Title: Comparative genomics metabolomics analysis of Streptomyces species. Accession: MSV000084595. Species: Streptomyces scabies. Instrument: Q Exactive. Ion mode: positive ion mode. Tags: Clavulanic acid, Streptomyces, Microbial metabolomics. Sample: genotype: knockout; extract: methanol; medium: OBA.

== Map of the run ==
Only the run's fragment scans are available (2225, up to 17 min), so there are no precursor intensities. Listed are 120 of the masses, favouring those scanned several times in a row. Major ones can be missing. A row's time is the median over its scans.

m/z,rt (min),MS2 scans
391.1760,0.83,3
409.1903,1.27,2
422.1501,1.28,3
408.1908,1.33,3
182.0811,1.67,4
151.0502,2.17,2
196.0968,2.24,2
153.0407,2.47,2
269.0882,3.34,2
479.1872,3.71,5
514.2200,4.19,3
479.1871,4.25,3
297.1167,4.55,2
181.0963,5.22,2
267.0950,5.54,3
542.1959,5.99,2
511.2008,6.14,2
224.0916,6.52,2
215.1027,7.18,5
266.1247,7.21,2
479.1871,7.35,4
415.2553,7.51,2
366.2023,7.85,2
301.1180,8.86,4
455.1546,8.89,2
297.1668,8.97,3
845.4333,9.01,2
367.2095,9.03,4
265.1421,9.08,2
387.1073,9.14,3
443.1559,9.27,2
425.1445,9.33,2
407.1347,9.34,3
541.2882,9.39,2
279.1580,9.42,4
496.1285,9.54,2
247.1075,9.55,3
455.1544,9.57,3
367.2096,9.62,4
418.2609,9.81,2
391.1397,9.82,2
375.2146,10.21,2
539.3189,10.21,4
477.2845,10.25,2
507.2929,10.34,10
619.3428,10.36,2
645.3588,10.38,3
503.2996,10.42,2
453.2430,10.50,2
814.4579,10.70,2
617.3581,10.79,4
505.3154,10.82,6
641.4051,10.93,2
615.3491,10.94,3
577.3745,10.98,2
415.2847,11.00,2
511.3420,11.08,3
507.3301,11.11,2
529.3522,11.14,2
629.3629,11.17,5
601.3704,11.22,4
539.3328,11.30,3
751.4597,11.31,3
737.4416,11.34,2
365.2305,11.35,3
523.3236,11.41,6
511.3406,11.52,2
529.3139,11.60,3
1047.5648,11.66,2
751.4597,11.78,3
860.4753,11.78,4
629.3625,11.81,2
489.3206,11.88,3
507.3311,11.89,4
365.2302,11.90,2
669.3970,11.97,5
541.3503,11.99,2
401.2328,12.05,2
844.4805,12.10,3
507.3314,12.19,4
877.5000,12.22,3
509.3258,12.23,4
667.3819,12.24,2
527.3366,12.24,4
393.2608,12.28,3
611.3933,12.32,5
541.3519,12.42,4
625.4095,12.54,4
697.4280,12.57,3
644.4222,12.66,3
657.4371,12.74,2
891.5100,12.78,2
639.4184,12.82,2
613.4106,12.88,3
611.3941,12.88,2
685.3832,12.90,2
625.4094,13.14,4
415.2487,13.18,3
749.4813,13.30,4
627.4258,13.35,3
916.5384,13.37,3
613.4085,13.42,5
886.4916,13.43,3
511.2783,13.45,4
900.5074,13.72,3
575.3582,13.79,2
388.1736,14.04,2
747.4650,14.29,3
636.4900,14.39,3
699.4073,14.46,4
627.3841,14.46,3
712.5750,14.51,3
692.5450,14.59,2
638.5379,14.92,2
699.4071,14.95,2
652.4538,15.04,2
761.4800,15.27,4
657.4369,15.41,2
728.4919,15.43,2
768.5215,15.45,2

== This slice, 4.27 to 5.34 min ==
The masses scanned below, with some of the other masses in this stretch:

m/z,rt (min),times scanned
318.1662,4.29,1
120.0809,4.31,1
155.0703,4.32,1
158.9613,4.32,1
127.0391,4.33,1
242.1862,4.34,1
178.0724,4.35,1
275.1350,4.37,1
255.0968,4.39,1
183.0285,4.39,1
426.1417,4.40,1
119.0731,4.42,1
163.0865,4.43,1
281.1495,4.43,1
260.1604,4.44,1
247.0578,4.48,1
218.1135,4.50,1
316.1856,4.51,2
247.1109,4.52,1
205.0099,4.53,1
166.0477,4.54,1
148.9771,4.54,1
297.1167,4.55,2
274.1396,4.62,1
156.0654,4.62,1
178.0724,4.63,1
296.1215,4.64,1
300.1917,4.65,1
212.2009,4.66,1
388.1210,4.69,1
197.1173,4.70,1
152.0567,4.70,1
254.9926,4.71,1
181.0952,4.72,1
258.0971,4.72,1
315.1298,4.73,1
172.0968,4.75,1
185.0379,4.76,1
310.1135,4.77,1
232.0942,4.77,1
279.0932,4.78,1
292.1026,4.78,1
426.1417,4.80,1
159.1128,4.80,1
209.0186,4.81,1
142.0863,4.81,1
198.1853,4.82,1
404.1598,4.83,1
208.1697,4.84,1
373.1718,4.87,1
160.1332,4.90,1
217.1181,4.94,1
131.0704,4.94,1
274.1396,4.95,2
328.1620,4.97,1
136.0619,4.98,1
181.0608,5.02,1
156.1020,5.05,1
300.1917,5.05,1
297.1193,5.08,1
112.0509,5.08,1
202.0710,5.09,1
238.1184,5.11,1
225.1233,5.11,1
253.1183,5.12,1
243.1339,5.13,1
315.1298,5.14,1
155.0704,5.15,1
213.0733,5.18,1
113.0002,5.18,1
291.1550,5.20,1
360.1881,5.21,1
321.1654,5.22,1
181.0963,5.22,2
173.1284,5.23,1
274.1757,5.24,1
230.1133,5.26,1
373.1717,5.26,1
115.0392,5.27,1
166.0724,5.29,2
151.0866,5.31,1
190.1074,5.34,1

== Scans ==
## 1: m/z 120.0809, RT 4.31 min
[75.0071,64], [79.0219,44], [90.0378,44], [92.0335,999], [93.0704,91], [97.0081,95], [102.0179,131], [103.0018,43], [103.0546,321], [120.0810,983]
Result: Ion formula C8H10N+; adduct and structure open. A better scan would help confirm this.

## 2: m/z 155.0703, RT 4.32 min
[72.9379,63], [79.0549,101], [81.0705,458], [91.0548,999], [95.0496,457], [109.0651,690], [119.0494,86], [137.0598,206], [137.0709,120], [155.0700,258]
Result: Likely formula C8H10O3 ([M+H]+, ion C8H11O3+).
Assigned peaks:
m/z 79.0549 C6H7+
m/z 81.0705 C6H9+
m/z 91.0548 C7H7+
m/z 95.0496 C6H7O+
m/z 109.0651 C7H9O+
m/z 119.0494 C8H7O+
m/z 137.0598 C8H9O2+
m/z 155.0700 precursor

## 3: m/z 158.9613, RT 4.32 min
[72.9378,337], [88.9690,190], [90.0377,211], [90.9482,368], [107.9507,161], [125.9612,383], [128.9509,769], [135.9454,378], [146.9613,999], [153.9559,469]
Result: Reads as salt cluster ion.

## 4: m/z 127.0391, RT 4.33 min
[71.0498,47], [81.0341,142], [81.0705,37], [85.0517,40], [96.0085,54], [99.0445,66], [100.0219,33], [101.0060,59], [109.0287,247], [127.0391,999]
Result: Ion formula C6H7O3+; adduct and structure open. Likely class: Phenols. A better scan would help confirm this.
Assigned peaks:
m/z 71.0498 C4H7O+
m/z 81.0341 C5H5O+
m/z 99.0445 C5H7O2+
m/z 109.0287 C6H5O2+
m/z 127.0391 precursor

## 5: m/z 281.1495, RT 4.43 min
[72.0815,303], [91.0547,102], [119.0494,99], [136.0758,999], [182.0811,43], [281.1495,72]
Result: Level 2: Tyrosyl-Valine | C14H20N2O4 | [M+H]+ | CC(C)C(NC(=O)C(N)Cc1ccc(O)cc1)C(=O)O. (Carboxylic acids and derivatives).
Assigned peaks:
m/z 72.0815 C4H10N+ valine immonium
m/z 91.0547 C7H7+ benzyl/tropylium
m/z 119.0494 C8H7O+
m/z 136.0758 C8H10NO+ tyrosine immonium
m/z 182.0811 C9H12NO3+
m/z 281.1495 precursor

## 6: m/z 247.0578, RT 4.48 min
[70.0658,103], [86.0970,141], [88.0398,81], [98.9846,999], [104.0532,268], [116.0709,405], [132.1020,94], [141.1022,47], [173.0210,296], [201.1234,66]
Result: Small ions: 116.0709 C5H10NO2+, 88.0398 C3H6NO2+, 86.0970 C5H12N+.

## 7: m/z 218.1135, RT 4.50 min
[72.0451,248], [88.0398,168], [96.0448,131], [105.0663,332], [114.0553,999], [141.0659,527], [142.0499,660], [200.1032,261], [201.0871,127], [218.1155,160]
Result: Likely formula C8H15N3O4 ([M+H]+, ion C8H16N3O4+).
Assigned peaks:
m/z 72.0451 C3H6NO+
m/z 88.0398 C3H6NO2+
m/z 96.0448 C5H6NO+
m/z 105.0663 C3H9N2O2+
m/z 114.0553 C5H8NO2+
m/z 141.0659 C6H9N2O2+
m/z 142.0499 C6H8NO3+
m/z 200.1032 C8H14N3O3+
m/z 201.0871 C8H13N2O4+
m/z 218.1155 precursor

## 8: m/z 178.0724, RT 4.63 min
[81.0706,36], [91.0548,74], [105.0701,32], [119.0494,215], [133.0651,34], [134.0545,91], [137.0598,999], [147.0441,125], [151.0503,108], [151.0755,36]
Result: Ion formula C7H8N5O+; adduct and structure open. A better scan would help confirm this.

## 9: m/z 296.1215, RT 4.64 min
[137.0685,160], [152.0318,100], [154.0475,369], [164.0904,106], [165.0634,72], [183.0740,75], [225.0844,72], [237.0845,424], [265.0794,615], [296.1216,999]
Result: Likely formula C11H19N3O5 ([M+Na]+, ion C11H19N3NaO5+).
Assigned peaks:
m/z 137.0685 C5H10N2NaO+
m/z 152.0318 C5H7NNaO3+
m/z 154.0475 C5H9NNaO3+
m/z 165.0634 C6H10N2NaO2+
m/z 183.0740 C6H12N2NaO3+
m/z 225.0844 C8H14N2NaO4+
m/z 237.0845 C9H14N2NaO4+
m/z 265.0794 C10H14N2NaO5+
m/z 296.1216 precursor

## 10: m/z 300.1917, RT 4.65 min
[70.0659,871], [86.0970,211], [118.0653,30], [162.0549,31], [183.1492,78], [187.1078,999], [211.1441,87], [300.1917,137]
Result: Likely formula C14H25N3O4 ([M+H]+, ion C14H26N3O4+).
Assigned peaks:
m/z 70.0659 C4H8N+
m/z 86.0970 C5H12N+
m/z 183.1492 C10H19N2O+
m/z 187.1078 C8H15N2O3+
m/z 211.1441 C11H19N2O2+
m/z 300.1917 precursor
Candidates for C14H25N3O4 [M+H]+, with the chance of each:
Ile-Pro-Ala, CCC(C)C(N)C(=O)N1CCCC1C(=O)NC(C)C(=O)O (16%)
Leu-Pro-Ala, CC(C)CC(N)C(=O)N1CCCC1C(=O)NC(C)C(=O)O (11%)
other (73%)

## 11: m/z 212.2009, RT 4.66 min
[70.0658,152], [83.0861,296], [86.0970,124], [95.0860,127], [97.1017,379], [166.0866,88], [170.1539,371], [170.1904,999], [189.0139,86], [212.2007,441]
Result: Likely formula C13H25NO ([M+H]+, ion C13H26NO+).
Assigned peaks:
m/z 70.0658 C4H8N+
m/z 83.0861 C6H11+
m/z 86.0970 C5H12N+
m/z 95.0860 C7H11+
m/z 97.1017 C7H13+
m/z 170.1539 C10H20NO+
m/z 170.1904 C11H24N+
m/z 212.2007 precursor
Candidates for C13H25NO [M+H]+, with the chance of each:
N-undec-10-enylacetamide, C=CCCCCCCCCCNC(C)=O (15%)
other (85%)

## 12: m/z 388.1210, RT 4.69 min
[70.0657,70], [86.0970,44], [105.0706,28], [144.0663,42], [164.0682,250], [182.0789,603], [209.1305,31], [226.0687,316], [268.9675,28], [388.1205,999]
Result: Likely formula C14H23NO10 ([M+Na]+, ion C14H23NNaO10+).
Assigned peaks:
m/z 70.0657 C4H8N+
m/z 86.0970 C5H12N+
m/z 105.0706 C8H9+
m/z 144.0663 C6H10NO3+
m/z 164.0682 C7H11NNaO2+
m/z 182.0789 C7H13NNaO3+
m/z 226.0687 C8H13NNaO5+
m/z 388.1205 precursor

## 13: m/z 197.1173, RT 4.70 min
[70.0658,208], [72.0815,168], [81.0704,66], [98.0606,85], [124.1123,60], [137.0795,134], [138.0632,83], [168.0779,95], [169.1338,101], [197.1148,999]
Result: Small ions: 124.1123 C8H14N+, 81.0704 C6H9+.

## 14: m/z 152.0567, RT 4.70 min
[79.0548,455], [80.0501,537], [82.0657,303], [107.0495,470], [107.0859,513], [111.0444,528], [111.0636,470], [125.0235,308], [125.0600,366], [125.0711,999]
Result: Ion formula probably C5H6N5O+. Some main peaks are unassigned, so the spectrum may be mixed.

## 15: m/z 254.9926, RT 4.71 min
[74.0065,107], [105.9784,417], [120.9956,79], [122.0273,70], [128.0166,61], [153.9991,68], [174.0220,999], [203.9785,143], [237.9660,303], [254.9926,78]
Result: Likely formula C6H10N2O3S3 ([M+H]+, ion C6H11N2O3S3+).
Assigned peaks:
m/z 74.0065 C2H4NS+
m/z 105.9784 C2H4NS2+
m/z 120.9956 C3H5O3S+
m/z 122.0273 C3H8NO2S+
m/z 128.0166 C5H6NOS+
m/z 153.9991 C3H8NO2S2+
m/z 174.0220 C6H8NO3S+
m/z 203.9785 C6H6NO3S2+
m/z 237.9660 C6H8NO3S3+
m/z 254.9926 precursor
Candidates for C6H10N2O3S3 [M+H]+, with the chance of each:
NC1CSSSCC(C(=O)O)NC1=O (in silico) (11%)
other (89%)

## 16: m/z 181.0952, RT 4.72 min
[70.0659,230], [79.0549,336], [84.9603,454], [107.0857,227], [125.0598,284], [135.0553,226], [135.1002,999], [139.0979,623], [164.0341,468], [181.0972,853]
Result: Small ions: 139.0979 C6H11N4+.

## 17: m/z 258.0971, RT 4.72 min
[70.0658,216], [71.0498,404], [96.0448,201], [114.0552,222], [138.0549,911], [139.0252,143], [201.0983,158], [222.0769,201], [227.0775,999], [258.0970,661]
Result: Ion formula probably C11H16NO6+. A better scan would help confirm this.
Assigned peaks:
m/z 70.0658 C4H8N+
m/z 71.0498 C4H7O+
m/z 96.0448 C5H6NO+
m/z 114.0552 C5H8NO2+
m/z 138.0549 C7H8NO2+
m/z 222.0769 C11H12NO4+
m/z 258.0970 precursor

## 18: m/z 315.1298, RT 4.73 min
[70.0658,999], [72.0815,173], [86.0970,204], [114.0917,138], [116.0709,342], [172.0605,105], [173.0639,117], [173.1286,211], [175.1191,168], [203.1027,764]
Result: Likely formula C12H18N4O6 ([M+H]+, ion C12H19N4O6+). A better scan would help confirm this.
Assigned peaks:
m/z 70.0658 C4H8N+
m/z 72.0815 C4H10N+
m/z 86.0970 C5H12N+
m/z 114.0917 C6H12NO+
m/z 116.0709 C5H10NO2+
m/z 172.0605 C7H10NO4+
m/z 173.1286 C8H17N2O2+
m/z 175.1191 C6H15N4O2+
m/z 203.1027 C8H15N2O4+

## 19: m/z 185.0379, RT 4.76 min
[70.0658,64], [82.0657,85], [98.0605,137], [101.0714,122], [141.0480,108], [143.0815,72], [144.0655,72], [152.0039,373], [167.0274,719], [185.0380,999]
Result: Likely formula C7H8N2O2S ([M+H]+, ion C7H9N2O2S+).
Assigned peaks:
m/z 70.0658 C4H8N+
m/z 82.0657 C5H8N+
m/z 98.0605 C5H8NO+
m/z 141.0480 C6H9N2S+
m/z 152.0039 C6H4N2OS+•
m/z 167.0274 C7H7N2OS+
m/z 185.0380 precursor
Candidates for C7H8N2O2S [M+H]+, with the chance of each:
3-amino-2-methylsulfanylpyridine-4-carboxylic acid, CSc1nccc(C(=O)O)c1N (10%)
other (90%)

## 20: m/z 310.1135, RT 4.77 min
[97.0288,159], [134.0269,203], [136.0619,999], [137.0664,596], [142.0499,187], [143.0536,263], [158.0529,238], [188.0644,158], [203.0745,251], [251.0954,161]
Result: Small ions: 142.0499 C6H8NO3+, 136.0619 C5H6N5+, 97.0288 C5H5O2+.

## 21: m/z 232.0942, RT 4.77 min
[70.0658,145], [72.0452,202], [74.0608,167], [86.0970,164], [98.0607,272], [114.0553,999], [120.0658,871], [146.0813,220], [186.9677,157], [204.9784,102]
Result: Ion formula probably C11H15NNaO3+. Another ion of the same compound would help confirm this.
Assigned peaks:
m/z 70.0658 C4H8N+
m/z 72.0452 C3H6NO+
m/z 74.0608 C3H8NO+
m/z 86.0970 C5H12N+
m/z 98.0607 C5H8NO+
m/z 114.0553 C5H8NO2+
m/z 120.0658 C4H10NO3+
m/z 146.0813 C6H12NO3+

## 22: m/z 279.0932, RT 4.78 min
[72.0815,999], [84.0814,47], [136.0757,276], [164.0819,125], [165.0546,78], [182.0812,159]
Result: Ion formula probably C18H16OP+. This spectrum alone may not be enough to confirm it. Some main peaks are unassigned, so the spectrum may be mixed.

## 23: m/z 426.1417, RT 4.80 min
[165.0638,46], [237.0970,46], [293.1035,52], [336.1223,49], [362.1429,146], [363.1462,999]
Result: Candidate ion formulas, none certain: C14H31NNaO8P2+ 0.28.

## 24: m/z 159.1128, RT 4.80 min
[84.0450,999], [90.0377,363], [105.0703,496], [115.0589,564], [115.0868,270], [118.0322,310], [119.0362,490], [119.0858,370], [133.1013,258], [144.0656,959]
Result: Ion formula probably C7H15N2O2+. Some main peaks are unassigned, so the spectrum may be mixed.

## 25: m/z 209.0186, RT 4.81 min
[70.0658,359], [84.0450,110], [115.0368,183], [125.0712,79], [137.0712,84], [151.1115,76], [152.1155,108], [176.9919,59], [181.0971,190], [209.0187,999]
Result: Neutral losses: CH4O to 176.9919. Small ions: 84.0450 C4H6NO+.

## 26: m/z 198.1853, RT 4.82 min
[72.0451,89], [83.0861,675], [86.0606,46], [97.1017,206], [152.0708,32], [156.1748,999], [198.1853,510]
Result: Likely formula C12H23NO ([M+H]+, ion C12H24NO+).
Assigned peaks:
m/z 72.0451 C3H6NO+
m/z 83.0861 C6H11+
m/z 86.0606 C4H8NO+
m/z 97.1017 C7H13+
m/z 156.1748 C10H22N+
m/z 198.1853 precursor

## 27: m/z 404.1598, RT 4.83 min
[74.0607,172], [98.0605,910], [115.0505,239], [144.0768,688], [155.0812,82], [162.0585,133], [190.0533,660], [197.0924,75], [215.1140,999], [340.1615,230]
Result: Candidate ion formulas, none certain: C15H26N5O6S+ 0.44. Small ions: 144.0768 C5H10N3O2+, 115.0505 C4H7N2O2+, 98.0605 C5H8NO+.

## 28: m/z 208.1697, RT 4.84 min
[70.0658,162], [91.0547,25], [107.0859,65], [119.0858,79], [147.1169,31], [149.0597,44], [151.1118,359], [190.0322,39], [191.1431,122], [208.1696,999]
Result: Likely formula C13H21NO ([M+H]+, ion C13H22NO+).
Assigned peaks:
m/z 70.0658 C4H8N+
m/z 91.0547 C7H7+
m/z 107.0859 C8H11+
m/z 119.0858 C9H11+
m/z 147.1169 C11H15+
m/z 151.1118 C10H15O+
m/z 191.1431 C13H19O+
m/z 208.1696 precursor

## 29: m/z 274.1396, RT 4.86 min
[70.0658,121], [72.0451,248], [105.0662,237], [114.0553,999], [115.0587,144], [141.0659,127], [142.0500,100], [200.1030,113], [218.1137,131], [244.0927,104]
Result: Ion formula probably C11H20N3O5+.
Assigned peaks:
m/z 70.0658 C4H8N+
m/z 72.0451 C3H6NO+
m/z 105.0662 C3H9N2O2+
m/z 114.0553 C5H8NO2+
m/z 141.0659 C6H9N2O2+
m/z 142.0500 C6H8NO3+
m/z 200.1030 C8H14N3O3+
m/z 218.1137 C8H16N3O4+
m/z 244.0927 C9H14N3O5+

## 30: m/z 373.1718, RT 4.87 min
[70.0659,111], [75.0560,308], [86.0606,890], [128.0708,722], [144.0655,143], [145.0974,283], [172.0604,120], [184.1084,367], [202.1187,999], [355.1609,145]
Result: Ion formula probably C15H25N4O7+.
Assigned peaks:
m/z 70.0659 C4H8N+
m/z 75.0560 C2H7N2O+
m/z 86.0606 C4H8NO+
m/z 128.0708 C6H10NO2+
m/z 144.0655 C6H10NO3+
m/z 145.0974 C6H13N2O2+
m/z 172.0604 C7H10NO4+
m/z 184.1084 C8H14N3O2+
m/z 202.1187 C8H16N3O3+
m/z 355.1609 C15H23N4O6+

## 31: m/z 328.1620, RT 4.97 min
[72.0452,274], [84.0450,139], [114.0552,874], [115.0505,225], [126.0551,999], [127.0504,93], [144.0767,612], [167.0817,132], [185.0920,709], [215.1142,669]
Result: Small ions: 167.0817 C8H11N2O2+, 144.0767 C5H10N3O2+, 127.0504 C5H7N2O2+, 126.0551 C6H8NO2+, 115.0505 C4H7N2O2+, 114.0552 C5H8NO2+, 84.0450 C4H6NO+.

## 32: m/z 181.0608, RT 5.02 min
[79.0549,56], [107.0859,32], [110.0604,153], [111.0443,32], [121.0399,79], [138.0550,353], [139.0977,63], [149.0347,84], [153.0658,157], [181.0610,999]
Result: Ion formula C8H9N2O3+; adduct and structure open.
Assigned peaks:
m/z 79.0549 C6H7+
m/z 110.0604 C6H8NO+
m/z 111.0443 C6H7O2+
m/z 121.0399 C6H5N2O+
m/z 138.0550 C7H8NO2+
m/z 149.0347 C7H5N2O2+
m/z 153.0658 C7H9N2O2+
m/z 181.0610 precursor

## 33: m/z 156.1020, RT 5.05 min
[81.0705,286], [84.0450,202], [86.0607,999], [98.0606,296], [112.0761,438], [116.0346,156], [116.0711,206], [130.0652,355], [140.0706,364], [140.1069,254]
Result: Likely formula C8H13NO2 ([M+H]+, ion C8H14NO2+).
Assigned peaks:
m/z 81.0705 C6H9+
m/z 84.0450 C4H6NO+
m/z 86.0607 C4H8NO+
m/z 98.0606 C5H8NO+
m/z 112.0761 C6H10NO+
m/z 116.0711 C5H10NO2+
m/z 140.0706 C7H10NO2+

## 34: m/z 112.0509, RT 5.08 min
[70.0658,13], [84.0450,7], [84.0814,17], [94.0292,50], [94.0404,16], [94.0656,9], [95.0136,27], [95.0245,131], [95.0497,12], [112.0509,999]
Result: Likely formula C4H5N3O ([M+H]+, ion C4H6N3O+). Likely class: Diazines.
Assigned peaks:
m/z 94.0404 C4H4N3+
m/z 95.0245 C4H3N2O+
m/z 112.0509 precursor
Candidates for C4H5N3O [M+H]+, with the chance of each:
Isocytosine, Nc1nc(=O)cc[nH]1 (21%)
Cytosine, N=c1ccnc(O)[nH]1 (8%)
other (71%)

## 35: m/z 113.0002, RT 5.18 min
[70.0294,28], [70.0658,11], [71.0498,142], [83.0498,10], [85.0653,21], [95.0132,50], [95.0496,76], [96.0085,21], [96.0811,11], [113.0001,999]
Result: Not annotated.

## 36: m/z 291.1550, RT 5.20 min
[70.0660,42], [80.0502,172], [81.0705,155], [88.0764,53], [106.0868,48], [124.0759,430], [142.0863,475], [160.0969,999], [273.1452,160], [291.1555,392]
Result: Likely formula C12H22N2O6 ([M+H]+, ion C12H23N2O6+).
Assigned peaks:
m/z 70.0660 C4H8N+
m/z 80.0502 C5H6N+
m/z 81.0705 C6H9+
m/z 88.0764 C4H10NO+
m/z 106.0868 C4H12NO2+
m/z 124.0759 C7H10NO+
m/z 142.0863 C7H12NO2+
m/z 160.0969 C7H14NO3+
m/z 273.1452 C12H21N2O5+
m/z 291.1555 precursor

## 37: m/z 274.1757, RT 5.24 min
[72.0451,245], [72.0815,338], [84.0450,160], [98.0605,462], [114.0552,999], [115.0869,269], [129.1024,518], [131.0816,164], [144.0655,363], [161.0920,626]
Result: Likely formula C12H23N3O4 ([M+H]+, ion C12H24N3O4+). A better scan would help confirm this.
Assigned peaks:
m/z 72.0451 C3H6NO+
m/z 72.0815 C4H10N+
m/z 84.0450 C4H6NO+
m/z 98.0605 C5H8NO+
m/z 114.0552 C5H8NO2+
m/z 115.0869 C5H11N2O+
m/z 129.1024 C6H13N2O+
m/z 131.0816 C5H11N2O2+
m/z 144.0655 C6H10NO3+
m/z 161.0920 C6H13N2O3+
Candidates for C12H23N3O4 [M+H]+, with the chance of each:
Gly-Val-Val, CC(C)C(NC(=O)C(NC(=O)CN)C(C)C)C(=O)O (37%)
Val-Gly-Val, CC(C)C(N)C(=O)NCC(=O)NC(C(=O)O)C(C)C (4%)
other (59%)

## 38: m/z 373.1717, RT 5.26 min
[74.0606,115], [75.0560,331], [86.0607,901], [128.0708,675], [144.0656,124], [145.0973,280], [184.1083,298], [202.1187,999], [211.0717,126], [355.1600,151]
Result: Ion formula probably C15H25N4O7+.
Assigned peaks:
m/z 74.0606 C3H8NO+
m/z 75.0560 C2H7N2O+
m/z 86.0607 C4H8NO+
m/z 128.0708 C6H10NO2+
m/z 144.0656 C6H10NO3+
m/z 145.0973 C6H13N2O2+
m/z 184.1083 C8H14N3O2+
m/z 202.1187 C8H16N3O3+
m/z 211.0717 C9H11N2O4+

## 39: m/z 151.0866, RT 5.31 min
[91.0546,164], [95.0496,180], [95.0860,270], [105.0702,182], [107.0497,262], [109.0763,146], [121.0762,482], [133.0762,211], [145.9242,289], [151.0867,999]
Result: Ion formula C8H11N2O+; adduct and structure open.
Assigned peaks:
m/z 91.0546 C7H7+
m/z 95.0496 C6H7O+
m/z 95.0860 C7H11+
m/z 107.0497 C7H7O+
m/z 109.0763 C6H9N2+
m/z 121.0762 C7H9N2+
m/z 133.0762 C8H9N2+
m/z 151.0867 precursor

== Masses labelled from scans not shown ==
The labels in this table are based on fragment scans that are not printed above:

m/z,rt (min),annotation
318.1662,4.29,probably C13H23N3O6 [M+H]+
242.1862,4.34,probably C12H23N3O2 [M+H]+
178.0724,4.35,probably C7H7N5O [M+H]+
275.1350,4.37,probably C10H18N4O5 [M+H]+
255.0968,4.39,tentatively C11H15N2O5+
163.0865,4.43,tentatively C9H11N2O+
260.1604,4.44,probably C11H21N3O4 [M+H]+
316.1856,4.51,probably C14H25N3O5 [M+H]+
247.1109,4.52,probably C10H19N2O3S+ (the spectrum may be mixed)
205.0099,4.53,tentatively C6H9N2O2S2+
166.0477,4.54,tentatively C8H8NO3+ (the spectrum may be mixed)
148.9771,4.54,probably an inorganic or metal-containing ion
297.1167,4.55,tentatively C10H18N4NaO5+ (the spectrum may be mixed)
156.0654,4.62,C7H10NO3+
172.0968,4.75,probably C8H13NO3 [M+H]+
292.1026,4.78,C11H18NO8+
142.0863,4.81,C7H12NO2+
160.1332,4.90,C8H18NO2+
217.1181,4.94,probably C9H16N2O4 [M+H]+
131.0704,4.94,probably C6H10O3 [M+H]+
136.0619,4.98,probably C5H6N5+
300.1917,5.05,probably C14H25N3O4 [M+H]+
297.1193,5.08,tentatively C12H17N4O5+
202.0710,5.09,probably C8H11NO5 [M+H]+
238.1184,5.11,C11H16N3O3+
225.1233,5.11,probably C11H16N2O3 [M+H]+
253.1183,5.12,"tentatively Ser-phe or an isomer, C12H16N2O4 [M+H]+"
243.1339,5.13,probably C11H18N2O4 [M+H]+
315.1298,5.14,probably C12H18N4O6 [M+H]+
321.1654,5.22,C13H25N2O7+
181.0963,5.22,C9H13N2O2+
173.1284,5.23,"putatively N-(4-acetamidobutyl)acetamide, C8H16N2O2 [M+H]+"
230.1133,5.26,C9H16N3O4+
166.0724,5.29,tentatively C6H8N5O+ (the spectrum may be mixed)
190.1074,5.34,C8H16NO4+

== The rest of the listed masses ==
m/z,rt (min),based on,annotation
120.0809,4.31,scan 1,probably C8H10N+
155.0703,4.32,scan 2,probably C8H10O3 [M+H]+
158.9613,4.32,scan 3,probably a salt cluster ion
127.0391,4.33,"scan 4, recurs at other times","probably C6H7O3+ (perhaps background, or a peak's tail)"
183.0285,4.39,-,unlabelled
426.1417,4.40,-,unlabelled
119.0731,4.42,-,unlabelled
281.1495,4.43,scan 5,"putatively Tyrosyl-Valine, C14H20N2O4 [M+H]+"
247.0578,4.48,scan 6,unlabelled
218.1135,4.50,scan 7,probably C8H15N3O4 [M+H]+
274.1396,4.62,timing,probably [M+H]+ of the molecule that gives 296.1215 (C11H19N3O5)
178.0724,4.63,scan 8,probably C7H8N5O+
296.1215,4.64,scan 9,probably C11H19N3O5 [M+Na]+
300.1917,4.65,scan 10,probably C14H25N3O4 [M+H]+
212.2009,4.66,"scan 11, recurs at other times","probably C13H25NO [M+H]+ (perhaps background, or a peak's tail)"
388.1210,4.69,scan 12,probably C14H23NO10 [M+Na]+
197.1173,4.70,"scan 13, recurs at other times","unlabelled (perhaps background, or a peak's tail)"
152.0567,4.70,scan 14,tentatively C5H6N5O+ (the spectrum may be mixed)
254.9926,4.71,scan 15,probably C6H10N2O3S3 [M+H]+
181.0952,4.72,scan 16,unlabelled
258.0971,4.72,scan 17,tentatively C11H16NO6+
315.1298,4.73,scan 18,probably C12H18N4O6 [M+H]+
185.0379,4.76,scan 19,probably C7H8N2O2S [M+H]+
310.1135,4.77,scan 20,unlabelled
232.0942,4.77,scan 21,tentatively C11H15NNaO3+
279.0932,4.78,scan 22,tentatively C18H16OP+ (the spectrum may be mixed)
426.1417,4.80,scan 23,unlabelled
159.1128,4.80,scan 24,tentatively C7H15N2O2+ (the spectrum may be mixed)
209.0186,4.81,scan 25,unlabelled
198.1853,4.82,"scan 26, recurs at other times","probably C12H23NO [M+H]+ (perhaps background, or a peak's tail)"
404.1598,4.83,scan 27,unlabelled
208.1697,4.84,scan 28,probably C13H21NO [M+H]+
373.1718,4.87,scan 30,tentatively C15H25N4O7+
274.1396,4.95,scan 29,tentatively C11H20N3O5+
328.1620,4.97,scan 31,unlabelled
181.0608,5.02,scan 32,C8H9N2O3+
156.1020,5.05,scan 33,probably C8H13NO2 [M+H]+
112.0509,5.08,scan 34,probably C4H5N3O [M+H]+
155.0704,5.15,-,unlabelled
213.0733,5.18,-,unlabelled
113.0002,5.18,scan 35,unlabelled
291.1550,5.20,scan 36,probably C12H22N2O6 [M+H]+
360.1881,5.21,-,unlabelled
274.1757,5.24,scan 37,probably C12H23N3O4 [M+H]+
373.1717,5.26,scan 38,tentatively C15H25N4O7+
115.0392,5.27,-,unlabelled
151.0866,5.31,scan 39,C8H11N2O+

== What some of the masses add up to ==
- At 4.64 min, 2 masses probably come from one molecule, C11H19N3O5: 296.1215 [M+Na]+ and 274.1396 [M+H]+.